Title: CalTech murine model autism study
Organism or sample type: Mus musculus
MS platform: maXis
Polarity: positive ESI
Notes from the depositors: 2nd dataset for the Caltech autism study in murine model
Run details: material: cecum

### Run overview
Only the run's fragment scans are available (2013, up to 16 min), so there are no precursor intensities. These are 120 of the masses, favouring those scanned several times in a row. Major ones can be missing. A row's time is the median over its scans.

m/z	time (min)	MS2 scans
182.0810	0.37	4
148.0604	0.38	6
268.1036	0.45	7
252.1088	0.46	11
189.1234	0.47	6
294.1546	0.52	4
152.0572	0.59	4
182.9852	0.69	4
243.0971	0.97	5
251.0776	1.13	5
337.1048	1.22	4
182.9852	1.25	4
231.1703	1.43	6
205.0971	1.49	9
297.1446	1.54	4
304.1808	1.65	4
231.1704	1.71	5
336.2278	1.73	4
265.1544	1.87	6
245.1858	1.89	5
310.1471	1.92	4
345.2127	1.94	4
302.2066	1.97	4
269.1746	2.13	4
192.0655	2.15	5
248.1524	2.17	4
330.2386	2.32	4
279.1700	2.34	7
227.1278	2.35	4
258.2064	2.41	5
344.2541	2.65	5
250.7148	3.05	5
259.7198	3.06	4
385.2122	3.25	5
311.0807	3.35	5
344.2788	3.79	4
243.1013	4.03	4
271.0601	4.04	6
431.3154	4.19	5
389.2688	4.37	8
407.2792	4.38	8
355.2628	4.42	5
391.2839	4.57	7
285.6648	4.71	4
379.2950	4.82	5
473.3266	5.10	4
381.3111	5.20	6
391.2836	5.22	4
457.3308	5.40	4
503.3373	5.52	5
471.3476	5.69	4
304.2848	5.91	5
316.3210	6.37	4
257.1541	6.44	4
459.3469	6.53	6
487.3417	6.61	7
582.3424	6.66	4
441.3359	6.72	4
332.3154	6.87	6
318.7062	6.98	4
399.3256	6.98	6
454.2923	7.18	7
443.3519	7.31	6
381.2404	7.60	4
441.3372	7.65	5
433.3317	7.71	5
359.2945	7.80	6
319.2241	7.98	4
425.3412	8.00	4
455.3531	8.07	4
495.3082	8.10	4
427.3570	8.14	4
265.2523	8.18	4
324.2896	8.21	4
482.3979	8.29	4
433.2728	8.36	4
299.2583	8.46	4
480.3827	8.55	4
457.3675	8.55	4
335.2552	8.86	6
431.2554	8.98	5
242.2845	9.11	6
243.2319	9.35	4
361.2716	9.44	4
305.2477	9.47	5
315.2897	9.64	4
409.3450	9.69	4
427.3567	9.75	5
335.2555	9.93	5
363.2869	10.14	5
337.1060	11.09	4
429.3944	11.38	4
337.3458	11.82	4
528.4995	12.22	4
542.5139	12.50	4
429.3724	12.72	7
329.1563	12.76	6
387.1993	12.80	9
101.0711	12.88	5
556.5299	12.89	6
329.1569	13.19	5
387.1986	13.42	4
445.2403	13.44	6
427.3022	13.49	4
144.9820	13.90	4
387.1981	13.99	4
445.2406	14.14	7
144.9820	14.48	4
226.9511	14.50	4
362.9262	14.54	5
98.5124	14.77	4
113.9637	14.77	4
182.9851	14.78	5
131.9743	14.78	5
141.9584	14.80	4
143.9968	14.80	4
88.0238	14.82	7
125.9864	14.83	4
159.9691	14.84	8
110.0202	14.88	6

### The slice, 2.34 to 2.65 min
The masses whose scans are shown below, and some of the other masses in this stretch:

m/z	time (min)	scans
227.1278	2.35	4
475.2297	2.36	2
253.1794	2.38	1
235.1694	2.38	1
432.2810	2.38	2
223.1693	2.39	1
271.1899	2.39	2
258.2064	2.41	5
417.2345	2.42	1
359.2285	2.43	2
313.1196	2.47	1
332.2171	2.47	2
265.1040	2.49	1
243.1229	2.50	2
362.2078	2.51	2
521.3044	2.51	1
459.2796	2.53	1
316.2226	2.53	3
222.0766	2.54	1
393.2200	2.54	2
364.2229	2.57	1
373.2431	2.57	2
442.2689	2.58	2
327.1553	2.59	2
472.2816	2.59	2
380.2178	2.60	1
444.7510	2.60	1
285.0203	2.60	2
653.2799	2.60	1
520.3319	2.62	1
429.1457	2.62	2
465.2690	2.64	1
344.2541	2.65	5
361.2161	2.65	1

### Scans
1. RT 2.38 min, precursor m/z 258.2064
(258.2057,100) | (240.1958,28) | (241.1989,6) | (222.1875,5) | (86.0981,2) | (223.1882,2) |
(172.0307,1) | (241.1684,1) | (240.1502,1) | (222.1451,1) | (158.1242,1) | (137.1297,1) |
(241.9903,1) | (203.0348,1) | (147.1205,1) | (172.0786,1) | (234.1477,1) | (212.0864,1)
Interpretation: C14H28NO3+; most likely C14H27NO3 as [M+H]+. No structure assigned. A better scan would help confirm this. Estimated probability 0.75.
Peak assignments:
- 240.1958 = C14H26NO2+
- 258.2057 = C14H28NO3+ precursor

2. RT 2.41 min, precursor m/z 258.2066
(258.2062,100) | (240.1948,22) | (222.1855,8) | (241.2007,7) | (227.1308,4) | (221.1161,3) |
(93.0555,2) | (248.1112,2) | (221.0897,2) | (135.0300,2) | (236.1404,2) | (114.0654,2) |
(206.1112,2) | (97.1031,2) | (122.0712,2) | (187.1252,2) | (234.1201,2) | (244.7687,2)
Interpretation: C14H28NO3+; most likely C14H27NO3 as [M+H]+. No structure assigned. Estimated probability 0.84.
Peak assignments:
- 93.0555 = C3H9O3+
- 222.1855 = C14H24NO+
- 240.1948 = C14H26NO2+
- 258.2062 = C14H28NO3+ precursor

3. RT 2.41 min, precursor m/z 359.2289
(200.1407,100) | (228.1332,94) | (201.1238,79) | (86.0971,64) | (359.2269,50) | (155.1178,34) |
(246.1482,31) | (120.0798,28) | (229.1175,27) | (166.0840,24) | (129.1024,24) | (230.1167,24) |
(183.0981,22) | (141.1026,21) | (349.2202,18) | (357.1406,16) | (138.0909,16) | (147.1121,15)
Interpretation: Tentative composition C16H31N4O5+. Estimated probability 0.82.
Peak assignments:
- 86.0971 = C5H12N+
- 120.0798 = C8H10N+
- 129.1024 = C6H13N2O+
- 138.0909 = C8H12NO+
- 141.1026 = C7H13N2O+
- 147.1121 = C6H15N2O2+
- 155.1178 = C8H15N2O+
- 183.0981 = C5H15N2O5+
- 201.1238 = C9H17N2O3+
- 228.1332 = C10H18N3O3+
- 229.1175 = C10H17N2O4+
- 230.1167 = C14H16NO2+
- 246.1482 = C15H20NO2+
- 359.2269 = C16H31N4O5+ precursor
Structure candidates for C16H30N4O5 [M+H]+, most likely first:
- Leu-Asn-Ile, CCC(C)C(NC(=O)C(CC(N)=O)NC(=O)C(N)CC(C)C)C(=O)O, p=15%
- Ile-Asn-Ile, CCC(C)C(N)C(=O)NC(CC(N)=O)C(=O)NC(C(=O)O)C(C)CC, p=12%
- Ile-Asn-Leu, CCC(C)C(N)C(=O)NC(CC(N)=O)C(=O)NC(CC(C)C)C(=O)O, p=11%
- Leu-Asn-Leu, CC(C)CC(N)C(=O)NC(CC(N)=O)C(=O)NC(CC(C)C)C(=O)O, p=10%
- Asn-Leu-Leu, CC(C)CC(NC(=O)C(CC(C)C)NC(=O)C(N)CC(N)=O)C(=O)O, p=3%
- other, p=49%

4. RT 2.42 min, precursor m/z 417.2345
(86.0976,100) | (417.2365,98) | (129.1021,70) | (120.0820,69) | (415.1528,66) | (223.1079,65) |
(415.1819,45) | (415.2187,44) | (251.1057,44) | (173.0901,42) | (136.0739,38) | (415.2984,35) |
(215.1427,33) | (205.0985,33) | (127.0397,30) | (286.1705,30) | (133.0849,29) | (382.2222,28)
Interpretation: Unknown.

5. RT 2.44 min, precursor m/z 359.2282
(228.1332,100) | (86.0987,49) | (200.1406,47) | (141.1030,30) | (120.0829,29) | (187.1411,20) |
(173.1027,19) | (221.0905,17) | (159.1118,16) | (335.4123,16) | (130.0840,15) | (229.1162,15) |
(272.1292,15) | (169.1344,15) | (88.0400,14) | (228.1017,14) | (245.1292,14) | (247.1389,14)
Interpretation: C16H31N4O5+; most likely C16H30N4O5 as [M+H]+. No structure assigned. A better scan would help confirm this. Estimated probability 0.85.
Peak assignments:
- 88.0400 = C3H6NO2+
- 141.1030 = C7H13N2O+
- 159.1118 = C7H15N2O2+
- 169.1344 = C9H17N2O+
- 173.1027 = C6H13N4O2+
- 228.1332 = C10H18N3O3+
- 229.1162 = C10H17N2O4+
- 245.1292 = C14H17N2O2+
- 247.1389 = C9H19N4O4+

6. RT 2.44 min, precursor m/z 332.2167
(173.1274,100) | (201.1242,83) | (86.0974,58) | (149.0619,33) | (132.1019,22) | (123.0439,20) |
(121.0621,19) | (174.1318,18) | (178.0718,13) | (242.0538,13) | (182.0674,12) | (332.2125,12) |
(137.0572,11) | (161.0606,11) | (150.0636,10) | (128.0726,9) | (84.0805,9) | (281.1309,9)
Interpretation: C15H30N3O5+; most likely C15H29N3O5 as [M+H]+. No structure assigned. Estimated probability 0.85. Likely class: Carboxylic acids and derivatives. A better scan would help confirm this.
Peak assignments:
- 84.0805 = C5H10N+
- 86.0974 = C5H12N+
- 123.0439 = C7H7O2+
- 132.1019 = C6H14NO2+
- 161.0606 = C10H9O2+
- 173.1274 = C8H17N2O2+
- 178.0718 = C6H12NO5+
- 201.1242 = C9H17N2O3+
Structure candidates for C15H29N3O5 [M+H]+, most likely first:
- Ser-Leu-Leu, CC(C)CC(NC(=O)C(CC(C)C)NC(=O)C(N)CO)C(=O)O, p=19%
- Ser-Leu-Ile, CCC(C)C(NC(=O)C(CC(C)C)NC(=O)C(N)CO)C(=O)O, p=8%
- Ser-Ile-Leu, CCC(C)C(NC(=O)C(N)CO)C(=O)NC(CC(C)C)C(=O)O, p=6%
- Ser-Ile-Ile, CCC(C)C(NC(=O)C(NC(=O)C(N)CO)C(C)CC)C(=O)O, p=4%
- other, p=63%

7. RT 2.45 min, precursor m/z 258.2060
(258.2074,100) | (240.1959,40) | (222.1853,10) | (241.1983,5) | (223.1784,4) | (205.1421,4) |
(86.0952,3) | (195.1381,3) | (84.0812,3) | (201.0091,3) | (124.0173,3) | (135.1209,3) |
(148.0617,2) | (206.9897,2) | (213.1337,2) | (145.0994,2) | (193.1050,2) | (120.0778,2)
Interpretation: C14H28NO3+; most likely C14H27NO3 as [M+H]+. No structure assigned. Estimated probability 0.84.
Peak assignments:
- 84.0812 = C5H10N+
- 86.0952 = C5H12N+
- 195.1381 = C12H19O2+
- 222.1853 = C14H24NO+
- 240.1959 = C14H26NO2+
- 258.2074 = C14H28NO3+ precursor

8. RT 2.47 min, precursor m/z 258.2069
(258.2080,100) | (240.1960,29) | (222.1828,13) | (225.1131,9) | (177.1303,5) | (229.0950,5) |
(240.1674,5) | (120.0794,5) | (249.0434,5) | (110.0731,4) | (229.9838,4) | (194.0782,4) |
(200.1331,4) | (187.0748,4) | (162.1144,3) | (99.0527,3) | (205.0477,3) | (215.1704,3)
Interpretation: C14H28NO3+; most likely C14H27NO3 as [M+H]+. No structure assigned.

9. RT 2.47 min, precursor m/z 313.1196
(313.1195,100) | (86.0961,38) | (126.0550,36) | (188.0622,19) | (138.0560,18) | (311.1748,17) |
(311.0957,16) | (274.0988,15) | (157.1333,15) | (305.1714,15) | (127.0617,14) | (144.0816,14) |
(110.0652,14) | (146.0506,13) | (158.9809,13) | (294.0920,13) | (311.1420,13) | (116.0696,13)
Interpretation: Fragments with one fitting formula: 144.0816 C10H10N+, 138.0560 C7H8NO2+, 116.0696 C5H10NO2+, 86.0961 C5H12N+. Commonly read as 86.0961 (leucine or isoleucine immonium), though other structures fit.

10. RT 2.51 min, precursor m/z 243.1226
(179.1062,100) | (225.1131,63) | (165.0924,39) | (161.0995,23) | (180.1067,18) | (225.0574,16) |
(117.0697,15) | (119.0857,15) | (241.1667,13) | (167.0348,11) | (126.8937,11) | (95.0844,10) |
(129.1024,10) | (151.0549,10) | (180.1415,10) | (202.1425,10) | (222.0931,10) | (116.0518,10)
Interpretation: Neutral losses: H2O to 225.1131, CH2O2 + H2O to 179.1062. Fragments with one fitting formula: 119.0857 C9H11+.

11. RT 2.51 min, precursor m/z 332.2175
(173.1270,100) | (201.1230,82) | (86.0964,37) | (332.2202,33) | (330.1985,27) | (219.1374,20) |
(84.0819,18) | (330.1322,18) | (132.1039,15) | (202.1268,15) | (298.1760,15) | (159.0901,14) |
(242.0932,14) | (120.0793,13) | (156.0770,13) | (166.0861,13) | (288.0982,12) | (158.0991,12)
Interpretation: C15H30N3O5+; most likely C15H29N3O5 as [M+H]+. No structure assigned. Estimated probability 0.79.
Peak assignments:
- 84.0819 = C5H10N+
- 86.0964 = C5H12N+
- 120.0793 = C8H10N+
- 156.0770 = C6H10N3O2+
- 159.0901 = C10H11N2+
- 166.0861 = C9H12NO2+
- 173.1270 = C8H17N2O2+
- 201.1230 = C9H17N2O3+
- 219.1374 = C14H19O2+
- 298.1760 = C14H24N3O4+
- 332.2202 = C15H30N3O5+ precursor
Structure candidates for C15H29N3O5 [M+H]+, most likely first:
- Ser-Leu-Leu, CC(C)CC(NC(=O)C(CC(C)C)NC(=O)C(N)CO)C(=O)O, p=20%
- Ser-Ile-Ile, CCC(C)C(NC(=O)C(NC(=O)C(N)CO)C(C)CC)C(=O)O, p=11%
- Ser-Ile-Leu, CCC(C)C(NC(=O)C(N)CO)C(=O)NC(CC(C)C)C(=O)O, p=8%
- Thr-Val-Leu, CC(C)CC(NC(=O)C(NC(=O)C(N)C(C)O)C(C)C)C(=O)O, p=6%
- Ser-Leu-Ile, CCC(C)C(NC(=O)C(CC(C)C)NC(=O)C(N)CO)C(=O)O, p=5%
- other, p=50%

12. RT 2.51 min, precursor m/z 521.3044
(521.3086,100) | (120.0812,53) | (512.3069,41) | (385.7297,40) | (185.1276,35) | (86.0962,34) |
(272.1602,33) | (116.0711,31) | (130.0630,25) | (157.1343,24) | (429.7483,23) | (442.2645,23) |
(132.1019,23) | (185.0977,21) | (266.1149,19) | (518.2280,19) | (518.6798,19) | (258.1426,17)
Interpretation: Fragments with one fitting formula: 157.1343 C8H17N2O+, 120.0812 C8H10N+, 116.0711 C5H10NO2+, 86.0962 C5H12N+. Commonly read as 120.0812 (phenylalanine immonium), 86.0962 (leucine or isoleucine immonium), though other structures fit.

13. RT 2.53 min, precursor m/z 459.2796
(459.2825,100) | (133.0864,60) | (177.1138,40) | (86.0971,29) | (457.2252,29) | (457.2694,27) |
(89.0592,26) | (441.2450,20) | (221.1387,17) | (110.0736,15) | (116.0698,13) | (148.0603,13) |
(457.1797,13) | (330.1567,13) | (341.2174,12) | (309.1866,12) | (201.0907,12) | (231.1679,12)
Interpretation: Fragments with one fitting formula: 116.0698 C5H10NO2+, 89.0592 C4H9O2+, 86.0971 C5H12N+. Commonly read as 89.0592 (polyethylene glycol unit), 86.0971 (leucine or isoleucine immonium), though other structures fit.

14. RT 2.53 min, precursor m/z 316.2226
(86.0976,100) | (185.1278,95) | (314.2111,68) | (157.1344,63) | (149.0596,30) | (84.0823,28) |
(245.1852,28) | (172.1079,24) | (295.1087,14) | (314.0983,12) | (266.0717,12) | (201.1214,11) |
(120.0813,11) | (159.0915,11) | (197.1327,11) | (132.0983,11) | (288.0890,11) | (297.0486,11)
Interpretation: C15H30N3O4+; most likely C15H29N3O4 as [M+H]+. No structure assigned. A better scan would help confirm this. Estimated probability 0.73.
Peak assignments:
- 86.0976 = C5H12N+
- 120.0813 = C8H10N+
- 149.0596 = C9H9O2+
- 157.1344 = C8H17N2O+
- 159.0915 = C10H11N2+
- 172.1079 = C7H14N3O2+
- 185.1278 = C9H17N2O2+
- 201.1214 = C9H17N2O3+
- 245.1852 = C12H25N2O3+
Structure candidates for C15H29N3O4 [M+H]+, most likely first:
- Leu-Ala-Leu, CC(C)CC(N)C(=O)NC(C)C(=O)NC(CC(C)C)C(=O)O, p=12%
- Ala-Leu-Leu, CC(C)CC(NC(=O)C(CC(C)C)NC(=O)C(C)N)C(=O)O, p=6%
- Ala-Ile-Ile, CCC(C)C(NC(=O)C(NC(=O)C(C)N)C(C)CC)C(=O)O, p=5%
- Ala-Ile-Leu, CCC(C)C(NC(=O)C(C)N)C(=O)NC(CC(C)C)C(=O)O, p=4%
- Ile-Ala-Ile, CCC(C)C(N)C(=O)NC(C)C(=O)NC(C(=O)O)C(C)CC, p=4%
- other, p=69%

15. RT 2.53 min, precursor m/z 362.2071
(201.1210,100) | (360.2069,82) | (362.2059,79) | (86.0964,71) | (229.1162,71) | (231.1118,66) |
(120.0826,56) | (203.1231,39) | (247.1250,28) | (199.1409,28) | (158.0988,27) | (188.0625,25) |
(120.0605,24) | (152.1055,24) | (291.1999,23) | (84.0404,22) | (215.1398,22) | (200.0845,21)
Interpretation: Tentative composition C19H28N3O4+.

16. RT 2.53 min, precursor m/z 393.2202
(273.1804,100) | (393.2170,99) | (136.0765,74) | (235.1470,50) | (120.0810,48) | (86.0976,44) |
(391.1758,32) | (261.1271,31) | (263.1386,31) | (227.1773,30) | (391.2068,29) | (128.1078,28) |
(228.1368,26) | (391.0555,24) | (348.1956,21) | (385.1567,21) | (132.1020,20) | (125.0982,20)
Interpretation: Fragments with one fitting formula: 136.0765 C8H10NO+, 128.1078 C7H14NO+, 120.0810 C8H10N+. Commonly read as 136.0765 (tyrosine immonium), 120.0810 (phenylalanine immonium), though other structures fit.

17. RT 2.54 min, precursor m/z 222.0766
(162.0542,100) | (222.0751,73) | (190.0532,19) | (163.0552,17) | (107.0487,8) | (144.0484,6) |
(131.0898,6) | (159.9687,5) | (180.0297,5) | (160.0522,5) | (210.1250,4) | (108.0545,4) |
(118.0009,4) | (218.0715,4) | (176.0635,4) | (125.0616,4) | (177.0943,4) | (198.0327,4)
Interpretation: C11H12NO4+; most likely C11H11NO4 as [M+H]+. No structure assigned. A better scan would help confirm this. Estimated probability 0.74.
Peak assignments:
- 107.0487 = C7H7O+
- 162.0542 = C9H8NO2+
- 180.0297 = C8H6NO4+
- 222.0751 = C11H12NO4+ precursor

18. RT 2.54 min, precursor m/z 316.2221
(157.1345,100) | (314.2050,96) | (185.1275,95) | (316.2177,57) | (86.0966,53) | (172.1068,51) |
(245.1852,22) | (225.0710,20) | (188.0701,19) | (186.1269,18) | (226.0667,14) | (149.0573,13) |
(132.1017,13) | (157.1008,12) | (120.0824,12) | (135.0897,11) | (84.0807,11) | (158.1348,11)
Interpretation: Fragments with one fitting formula: 157.1345 C8H17N2O+, 86.0966 C5H12N+, 84.0807 C5H10N+. Commonly read as 86.0966 (leucine or isoleucine immonium), though other structures fit. Formula candidates: C15H30N3O4+ 0.25.

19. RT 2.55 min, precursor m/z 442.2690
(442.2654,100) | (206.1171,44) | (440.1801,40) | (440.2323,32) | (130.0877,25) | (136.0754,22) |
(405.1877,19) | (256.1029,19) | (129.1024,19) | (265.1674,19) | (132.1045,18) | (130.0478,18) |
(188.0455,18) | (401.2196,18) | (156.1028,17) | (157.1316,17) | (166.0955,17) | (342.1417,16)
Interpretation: Tentative composition C25H36N3O4+. A better scan would help confirm this.

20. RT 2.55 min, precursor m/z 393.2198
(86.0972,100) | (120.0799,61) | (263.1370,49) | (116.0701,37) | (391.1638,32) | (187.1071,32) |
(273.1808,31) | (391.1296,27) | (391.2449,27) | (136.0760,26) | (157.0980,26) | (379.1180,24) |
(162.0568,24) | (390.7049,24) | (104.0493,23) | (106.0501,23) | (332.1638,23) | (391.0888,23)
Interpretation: Fragments with one fitting formula: 116.0701 C5H10NO2+, 106.0501 C3H8NO3+, 104.0493 C7H6N+, 86.0972 C5H12N+. Commonly read as 86.0972 (leucine or isoleucine immonium), though other structures fit.

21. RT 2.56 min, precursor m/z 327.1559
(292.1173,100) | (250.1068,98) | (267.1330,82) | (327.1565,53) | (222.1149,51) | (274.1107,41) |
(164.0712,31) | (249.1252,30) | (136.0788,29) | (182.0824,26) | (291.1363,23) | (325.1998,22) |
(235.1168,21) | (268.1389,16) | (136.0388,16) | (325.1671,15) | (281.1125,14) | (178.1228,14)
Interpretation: Tentative composition C15H23N2O6+. Estimated probability 0.52.
Peak assignments:
- 136.0388 = C7H6NO2+
- 164.0712 = C9H10NO2+
- 178.1228 = C11H16NO+
- 235.1168 = C10H19O6+
- 250.1068 = C13H16NO4+
- 267.1330 = C13H19N2O4+
- 281.1125 = C13H17N2O5+
- 292.1173 = C15H18NO5+
- 327.1565 = C15H23N2O6+ precursor

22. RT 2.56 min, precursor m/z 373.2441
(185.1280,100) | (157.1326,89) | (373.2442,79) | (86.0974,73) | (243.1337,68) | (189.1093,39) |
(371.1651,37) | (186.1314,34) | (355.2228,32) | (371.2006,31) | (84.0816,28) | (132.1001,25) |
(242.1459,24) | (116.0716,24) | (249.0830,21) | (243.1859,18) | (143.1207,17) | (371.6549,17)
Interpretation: Tentative composition C17H33N4O5+. Estimated probability 0.58.
Peak assignments:
- 84.0816 = C5H10N+
- 86.0974 = C5H12N+
- 116.0716 = C5H10NO2+
- 157.1326 = C8H17N2O+
- 185.1280 = C9H17N2O2+
- 243.1337 = C11H19N2O4+
- 243.1859 = C16H23N2+
- 373.2442 = C17H33N4O5+ precursor
Structure candidates for C17H32N4O5 [M+H]+, most likely first:
- CCC(C)C(NC(=O)C(C)N)C(=O)NC(C)C(=O)NC(C(=O)O)C(C)C, p=8%
- CCC(C)C(NC(=O)CNC(=O)C(CC(C)C)NC(=O)CCN)C(=O)O, p=7%
- other, p=85%

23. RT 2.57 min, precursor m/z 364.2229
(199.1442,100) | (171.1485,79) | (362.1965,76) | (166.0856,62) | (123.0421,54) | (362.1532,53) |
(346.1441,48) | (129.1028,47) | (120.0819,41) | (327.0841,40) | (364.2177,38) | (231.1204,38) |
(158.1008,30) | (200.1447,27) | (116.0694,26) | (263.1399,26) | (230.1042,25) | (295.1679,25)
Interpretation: Tentative composition C19H30N3O4+.

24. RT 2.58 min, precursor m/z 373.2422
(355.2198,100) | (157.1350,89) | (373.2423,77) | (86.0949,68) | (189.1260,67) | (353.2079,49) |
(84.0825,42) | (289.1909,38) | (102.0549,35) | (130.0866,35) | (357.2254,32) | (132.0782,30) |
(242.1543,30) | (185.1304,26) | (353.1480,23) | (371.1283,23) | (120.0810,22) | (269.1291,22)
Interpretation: Tentative composition C17H33N4O5+. A better scan would help confirm this.

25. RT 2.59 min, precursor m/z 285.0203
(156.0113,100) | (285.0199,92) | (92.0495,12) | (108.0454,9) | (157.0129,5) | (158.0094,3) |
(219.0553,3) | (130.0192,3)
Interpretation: [M+H]+ of C10H9ClN4O2S, probably Sulfachloropyridazine, Nc1ccc(S(=O)(=O)Nc2ccc(Cl)nn2)cc1. Estimated probability 0.90. Likely class: Benzene and substituted derivatives.
Peak assignments:
- 92.0495 = C6H6N+ from *c1ccc(N)cc1
- 108.0454 = C6H6NO+
- 156.0113 = C6H6NO2S+ from *S(=O)(=O)c1ccc(N)cc1
- 285.0199 = C10H10ClN4O2S+ precursor
Structure candidates for C10H9ClN4O2S [M+H]+, most likely first:
- Sulfachloropyridazine, Nc1ccc(S(=O)(=O)Nc2ccc(Cl)nn2)cc1, p=90%
- Sulfaclozine, Nc1ccc(S(=O)(=O)Nc2cncc(Cl)n2)cc1, p=4%
- other, p=6%

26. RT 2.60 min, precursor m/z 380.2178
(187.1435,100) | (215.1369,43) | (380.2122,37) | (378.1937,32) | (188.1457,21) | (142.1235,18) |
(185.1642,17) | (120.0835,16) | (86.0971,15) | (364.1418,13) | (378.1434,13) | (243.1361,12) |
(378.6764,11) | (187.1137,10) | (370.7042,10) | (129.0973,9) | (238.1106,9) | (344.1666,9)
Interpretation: C19H30N3O5+; most likely C19H29N3O5 as [M+H]+. No structure assigned. Estimated probability 0.80.
Peak assignments:
- 86.0971 = C5H12N+
- 142.1235 = C8H16NO+
- 185.1642 = C10H21N2O+
- 187.1435 = C9H19N2O2+
- 215.1369 = C10H19N2O3+
Structure candidates for C19H29N3O5 [M+H]+, most likely first:
- Thr-Ile-Phe, CCC(C)C(NC(=O)C(N)C(C)O)C(=O)NC(Cc1ccccc1)C(=O)O, p=20%
- Thr-Leu-Phe, CC(C)CC(NC(=O)C(N)C(C)O)C(=O)NC(Cc1ccccc1)C(=O)O, p=9%
- Leu-Thr-Phe, CC(C)CC(N)C(=O)NC(C(=O)NC(Cc1ccccc1)C(=O)O)C(C)O, p=3%
- other, p=68%

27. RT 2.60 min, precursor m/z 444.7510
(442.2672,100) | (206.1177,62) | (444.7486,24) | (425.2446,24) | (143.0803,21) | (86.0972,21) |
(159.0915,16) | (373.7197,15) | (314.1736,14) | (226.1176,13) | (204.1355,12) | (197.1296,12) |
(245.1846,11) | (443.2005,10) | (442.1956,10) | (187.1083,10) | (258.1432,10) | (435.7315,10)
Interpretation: Fragments with one fitting formula: 86.0972 C5H12N+. Commonly read as 86.0972 (leucine or isoleucine immonium), though other structures fit.

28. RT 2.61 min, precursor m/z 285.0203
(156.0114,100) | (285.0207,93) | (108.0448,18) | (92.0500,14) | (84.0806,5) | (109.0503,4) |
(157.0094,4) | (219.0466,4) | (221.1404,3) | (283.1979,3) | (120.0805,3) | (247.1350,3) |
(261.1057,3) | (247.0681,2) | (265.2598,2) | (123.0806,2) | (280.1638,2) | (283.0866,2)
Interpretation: [M+H]+ of C10H9ClN4O2S, probably Sulfachloropyridazine, Nc1ccc(S(=O)(=O)Nc2ccc(Cl)nn2)cc1. Estimated probability 0.87. Likely class: Benzene and substituted derivatives.
Peak assignments:
- 92.0500 = C6H6N+ from *c1ccc(N)cc1
- 108.0448 = C6H6NO+
- 156.0114 = C6H6NO2S+ from *S(=O)(=O)c1ccc(N)cc1
- 285.0207 = C10H10ClN4O2S+ precursor
Structure candidates for C10H9ClN4O2S [M+H]+, most likely first:
- Sulfachloropyridazine, Nc1ccc(S(=O)(=O)Nc2ccc(Cl)nn2)cc1, p=87%
- Sulfaclozine, Nc1ccc(S(=O)(=O)Nc2cncc(Cl)n2)cc1, p=4%
- other, p=9%

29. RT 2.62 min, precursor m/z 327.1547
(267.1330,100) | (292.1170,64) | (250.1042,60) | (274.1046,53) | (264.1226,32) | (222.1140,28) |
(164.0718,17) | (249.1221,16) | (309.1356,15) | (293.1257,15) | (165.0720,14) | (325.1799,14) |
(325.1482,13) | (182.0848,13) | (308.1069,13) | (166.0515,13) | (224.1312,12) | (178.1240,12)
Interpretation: Tentative composition C15H23N2O6+. Estimated probability 0.52.
Peak assignments:
- 249.1221 = C13H17N2O3+
- 264.1226 = C14H18NO4+
- 267.1330 = C13H19N2O4+
- 274.1046 = C15H16NO4+
- 292.1170 = C15H18NO5+

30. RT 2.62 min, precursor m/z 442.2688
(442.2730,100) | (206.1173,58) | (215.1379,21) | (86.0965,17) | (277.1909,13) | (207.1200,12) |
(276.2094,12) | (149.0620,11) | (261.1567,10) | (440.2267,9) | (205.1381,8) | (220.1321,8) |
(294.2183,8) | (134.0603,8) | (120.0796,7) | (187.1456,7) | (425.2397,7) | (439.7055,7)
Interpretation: Tentative composition C25H36N3O4+. Estimated probability 0.58.
Peak assignments:
- 86.0965 = C5H12N+
- 120.0796 = C8H10N+
- 134.0603 = C8H8NO+
- 206.1173 = C12H16NO2+
- 215.1379 = C10H19N2O3+
- 220.1321 = C13H18NO2+
- 277.1909 = C16H25N2O2+
- 294.2183 = C16H28N3O2+
- 425.2397 = C25H33N2O4+
- 442.2730 = C25H36N3O4+ precursor

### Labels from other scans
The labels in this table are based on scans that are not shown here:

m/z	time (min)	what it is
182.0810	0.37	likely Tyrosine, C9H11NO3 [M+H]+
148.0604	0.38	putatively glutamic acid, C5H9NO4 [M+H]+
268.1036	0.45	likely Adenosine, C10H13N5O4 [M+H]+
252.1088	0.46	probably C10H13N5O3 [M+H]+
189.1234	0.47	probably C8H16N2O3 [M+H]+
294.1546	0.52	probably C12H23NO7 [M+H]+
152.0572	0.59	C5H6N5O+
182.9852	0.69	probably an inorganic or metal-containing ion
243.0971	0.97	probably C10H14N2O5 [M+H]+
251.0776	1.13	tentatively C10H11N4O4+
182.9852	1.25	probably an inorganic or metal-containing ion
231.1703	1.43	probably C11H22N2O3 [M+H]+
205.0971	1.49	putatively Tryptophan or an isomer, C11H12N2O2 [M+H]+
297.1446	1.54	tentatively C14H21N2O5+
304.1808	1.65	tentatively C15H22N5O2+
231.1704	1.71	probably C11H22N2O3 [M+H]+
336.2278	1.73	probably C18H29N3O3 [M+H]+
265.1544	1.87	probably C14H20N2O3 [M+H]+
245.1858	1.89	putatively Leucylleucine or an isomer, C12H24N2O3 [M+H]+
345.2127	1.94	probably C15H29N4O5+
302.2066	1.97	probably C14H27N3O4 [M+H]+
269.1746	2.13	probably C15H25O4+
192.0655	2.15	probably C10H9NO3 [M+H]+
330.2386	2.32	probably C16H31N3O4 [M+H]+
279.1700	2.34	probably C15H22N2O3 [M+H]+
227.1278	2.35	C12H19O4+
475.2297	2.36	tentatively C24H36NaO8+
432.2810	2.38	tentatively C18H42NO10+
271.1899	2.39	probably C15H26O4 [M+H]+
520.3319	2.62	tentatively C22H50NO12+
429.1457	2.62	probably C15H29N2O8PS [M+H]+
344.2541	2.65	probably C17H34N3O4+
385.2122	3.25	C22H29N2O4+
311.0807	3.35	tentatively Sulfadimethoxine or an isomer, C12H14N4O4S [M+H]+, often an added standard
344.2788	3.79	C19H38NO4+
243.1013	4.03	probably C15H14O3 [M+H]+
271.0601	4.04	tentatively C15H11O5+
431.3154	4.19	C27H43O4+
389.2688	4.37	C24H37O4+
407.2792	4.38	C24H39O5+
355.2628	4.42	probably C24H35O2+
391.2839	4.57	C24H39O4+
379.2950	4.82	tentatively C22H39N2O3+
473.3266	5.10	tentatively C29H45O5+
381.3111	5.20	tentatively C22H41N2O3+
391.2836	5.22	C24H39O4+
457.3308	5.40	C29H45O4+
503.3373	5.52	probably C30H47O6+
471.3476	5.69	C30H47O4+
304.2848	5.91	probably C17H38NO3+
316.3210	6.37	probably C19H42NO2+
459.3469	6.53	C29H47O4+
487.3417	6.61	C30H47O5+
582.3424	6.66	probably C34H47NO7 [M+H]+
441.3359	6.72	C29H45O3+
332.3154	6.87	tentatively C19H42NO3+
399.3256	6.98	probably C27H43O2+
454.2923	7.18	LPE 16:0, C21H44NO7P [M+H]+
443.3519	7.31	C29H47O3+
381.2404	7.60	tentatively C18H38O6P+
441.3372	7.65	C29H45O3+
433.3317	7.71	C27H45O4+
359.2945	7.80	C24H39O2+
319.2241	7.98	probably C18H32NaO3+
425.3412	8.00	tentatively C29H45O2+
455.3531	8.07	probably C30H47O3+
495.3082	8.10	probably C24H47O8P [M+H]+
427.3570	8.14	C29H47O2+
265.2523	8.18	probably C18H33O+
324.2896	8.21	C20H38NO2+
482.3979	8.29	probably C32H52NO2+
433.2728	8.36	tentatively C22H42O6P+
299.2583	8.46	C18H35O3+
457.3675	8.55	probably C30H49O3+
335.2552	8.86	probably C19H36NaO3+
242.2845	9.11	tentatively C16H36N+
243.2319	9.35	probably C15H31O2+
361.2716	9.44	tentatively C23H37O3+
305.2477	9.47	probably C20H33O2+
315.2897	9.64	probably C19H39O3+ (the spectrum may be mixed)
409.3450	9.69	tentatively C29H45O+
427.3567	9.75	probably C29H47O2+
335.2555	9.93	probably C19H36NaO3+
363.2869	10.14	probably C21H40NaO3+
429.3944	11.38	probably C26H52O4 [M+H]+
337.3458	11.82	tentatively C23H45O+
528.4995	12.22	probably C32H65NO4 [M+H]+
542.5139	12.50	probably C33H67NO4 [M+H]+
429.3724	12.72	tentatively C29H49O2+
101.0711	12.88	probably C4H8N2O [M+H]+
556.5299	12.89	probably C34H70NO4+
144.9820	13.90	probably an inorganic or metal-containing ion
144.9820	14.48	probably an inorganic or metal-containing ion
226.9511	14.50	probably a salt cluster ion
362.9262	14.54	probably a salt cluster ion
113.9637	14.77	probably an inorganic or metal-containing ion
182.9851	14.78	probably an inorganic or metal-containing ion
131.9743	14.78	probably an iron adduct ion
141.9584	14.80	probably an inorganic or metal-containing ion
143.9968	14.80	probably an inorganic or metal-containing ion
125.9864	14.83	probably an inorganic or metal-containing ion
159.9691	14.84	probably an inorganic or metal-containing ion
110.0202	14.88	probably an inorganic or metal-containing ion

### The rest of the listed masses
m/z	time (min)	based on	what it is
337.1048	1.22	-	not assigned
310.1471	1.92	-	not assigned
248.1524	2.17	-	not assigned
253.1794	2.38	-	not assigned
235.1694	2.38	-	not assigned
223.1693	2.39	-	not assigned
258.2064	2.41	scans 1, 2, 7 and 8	probably C14H27NO3 [M+H]+
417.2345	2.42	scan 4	not assigned
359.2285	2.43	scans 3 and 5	probably C16H30N4O5 [M+H]+
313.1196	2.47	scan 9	not assigned
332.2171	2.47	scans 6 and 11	probably C15H29N3O5 [M+H]+
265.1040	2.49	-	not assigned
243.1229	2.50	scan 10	not assigned
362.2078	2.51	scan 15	tentatively C19H28N3O4+
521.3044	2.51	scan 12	not assigned
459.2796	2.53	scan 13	not assigned
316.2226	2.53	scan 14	probably C15H29N3O4 [M+H]+
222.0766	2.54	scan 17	probably C11H11NO4 [M+H]+
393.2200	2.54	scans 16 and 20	not assigned
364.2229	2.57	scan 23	tentatively C19H30N3O4+
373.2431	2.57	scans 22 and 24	tentatively C17H33N4O5+
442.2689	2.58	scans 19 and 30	tentatively C25H36N3O4+
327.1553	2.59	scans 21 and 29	tentatively C15H23N2O6+
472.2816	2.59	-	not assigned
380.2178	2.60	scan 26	probably C19H29N3O5 [M+H]+
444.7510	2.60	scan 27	not assigned
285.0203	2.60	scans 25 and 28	likely Sulfachloropyridazine, C10H9ClN4O2S [M+H]+, often an added standard
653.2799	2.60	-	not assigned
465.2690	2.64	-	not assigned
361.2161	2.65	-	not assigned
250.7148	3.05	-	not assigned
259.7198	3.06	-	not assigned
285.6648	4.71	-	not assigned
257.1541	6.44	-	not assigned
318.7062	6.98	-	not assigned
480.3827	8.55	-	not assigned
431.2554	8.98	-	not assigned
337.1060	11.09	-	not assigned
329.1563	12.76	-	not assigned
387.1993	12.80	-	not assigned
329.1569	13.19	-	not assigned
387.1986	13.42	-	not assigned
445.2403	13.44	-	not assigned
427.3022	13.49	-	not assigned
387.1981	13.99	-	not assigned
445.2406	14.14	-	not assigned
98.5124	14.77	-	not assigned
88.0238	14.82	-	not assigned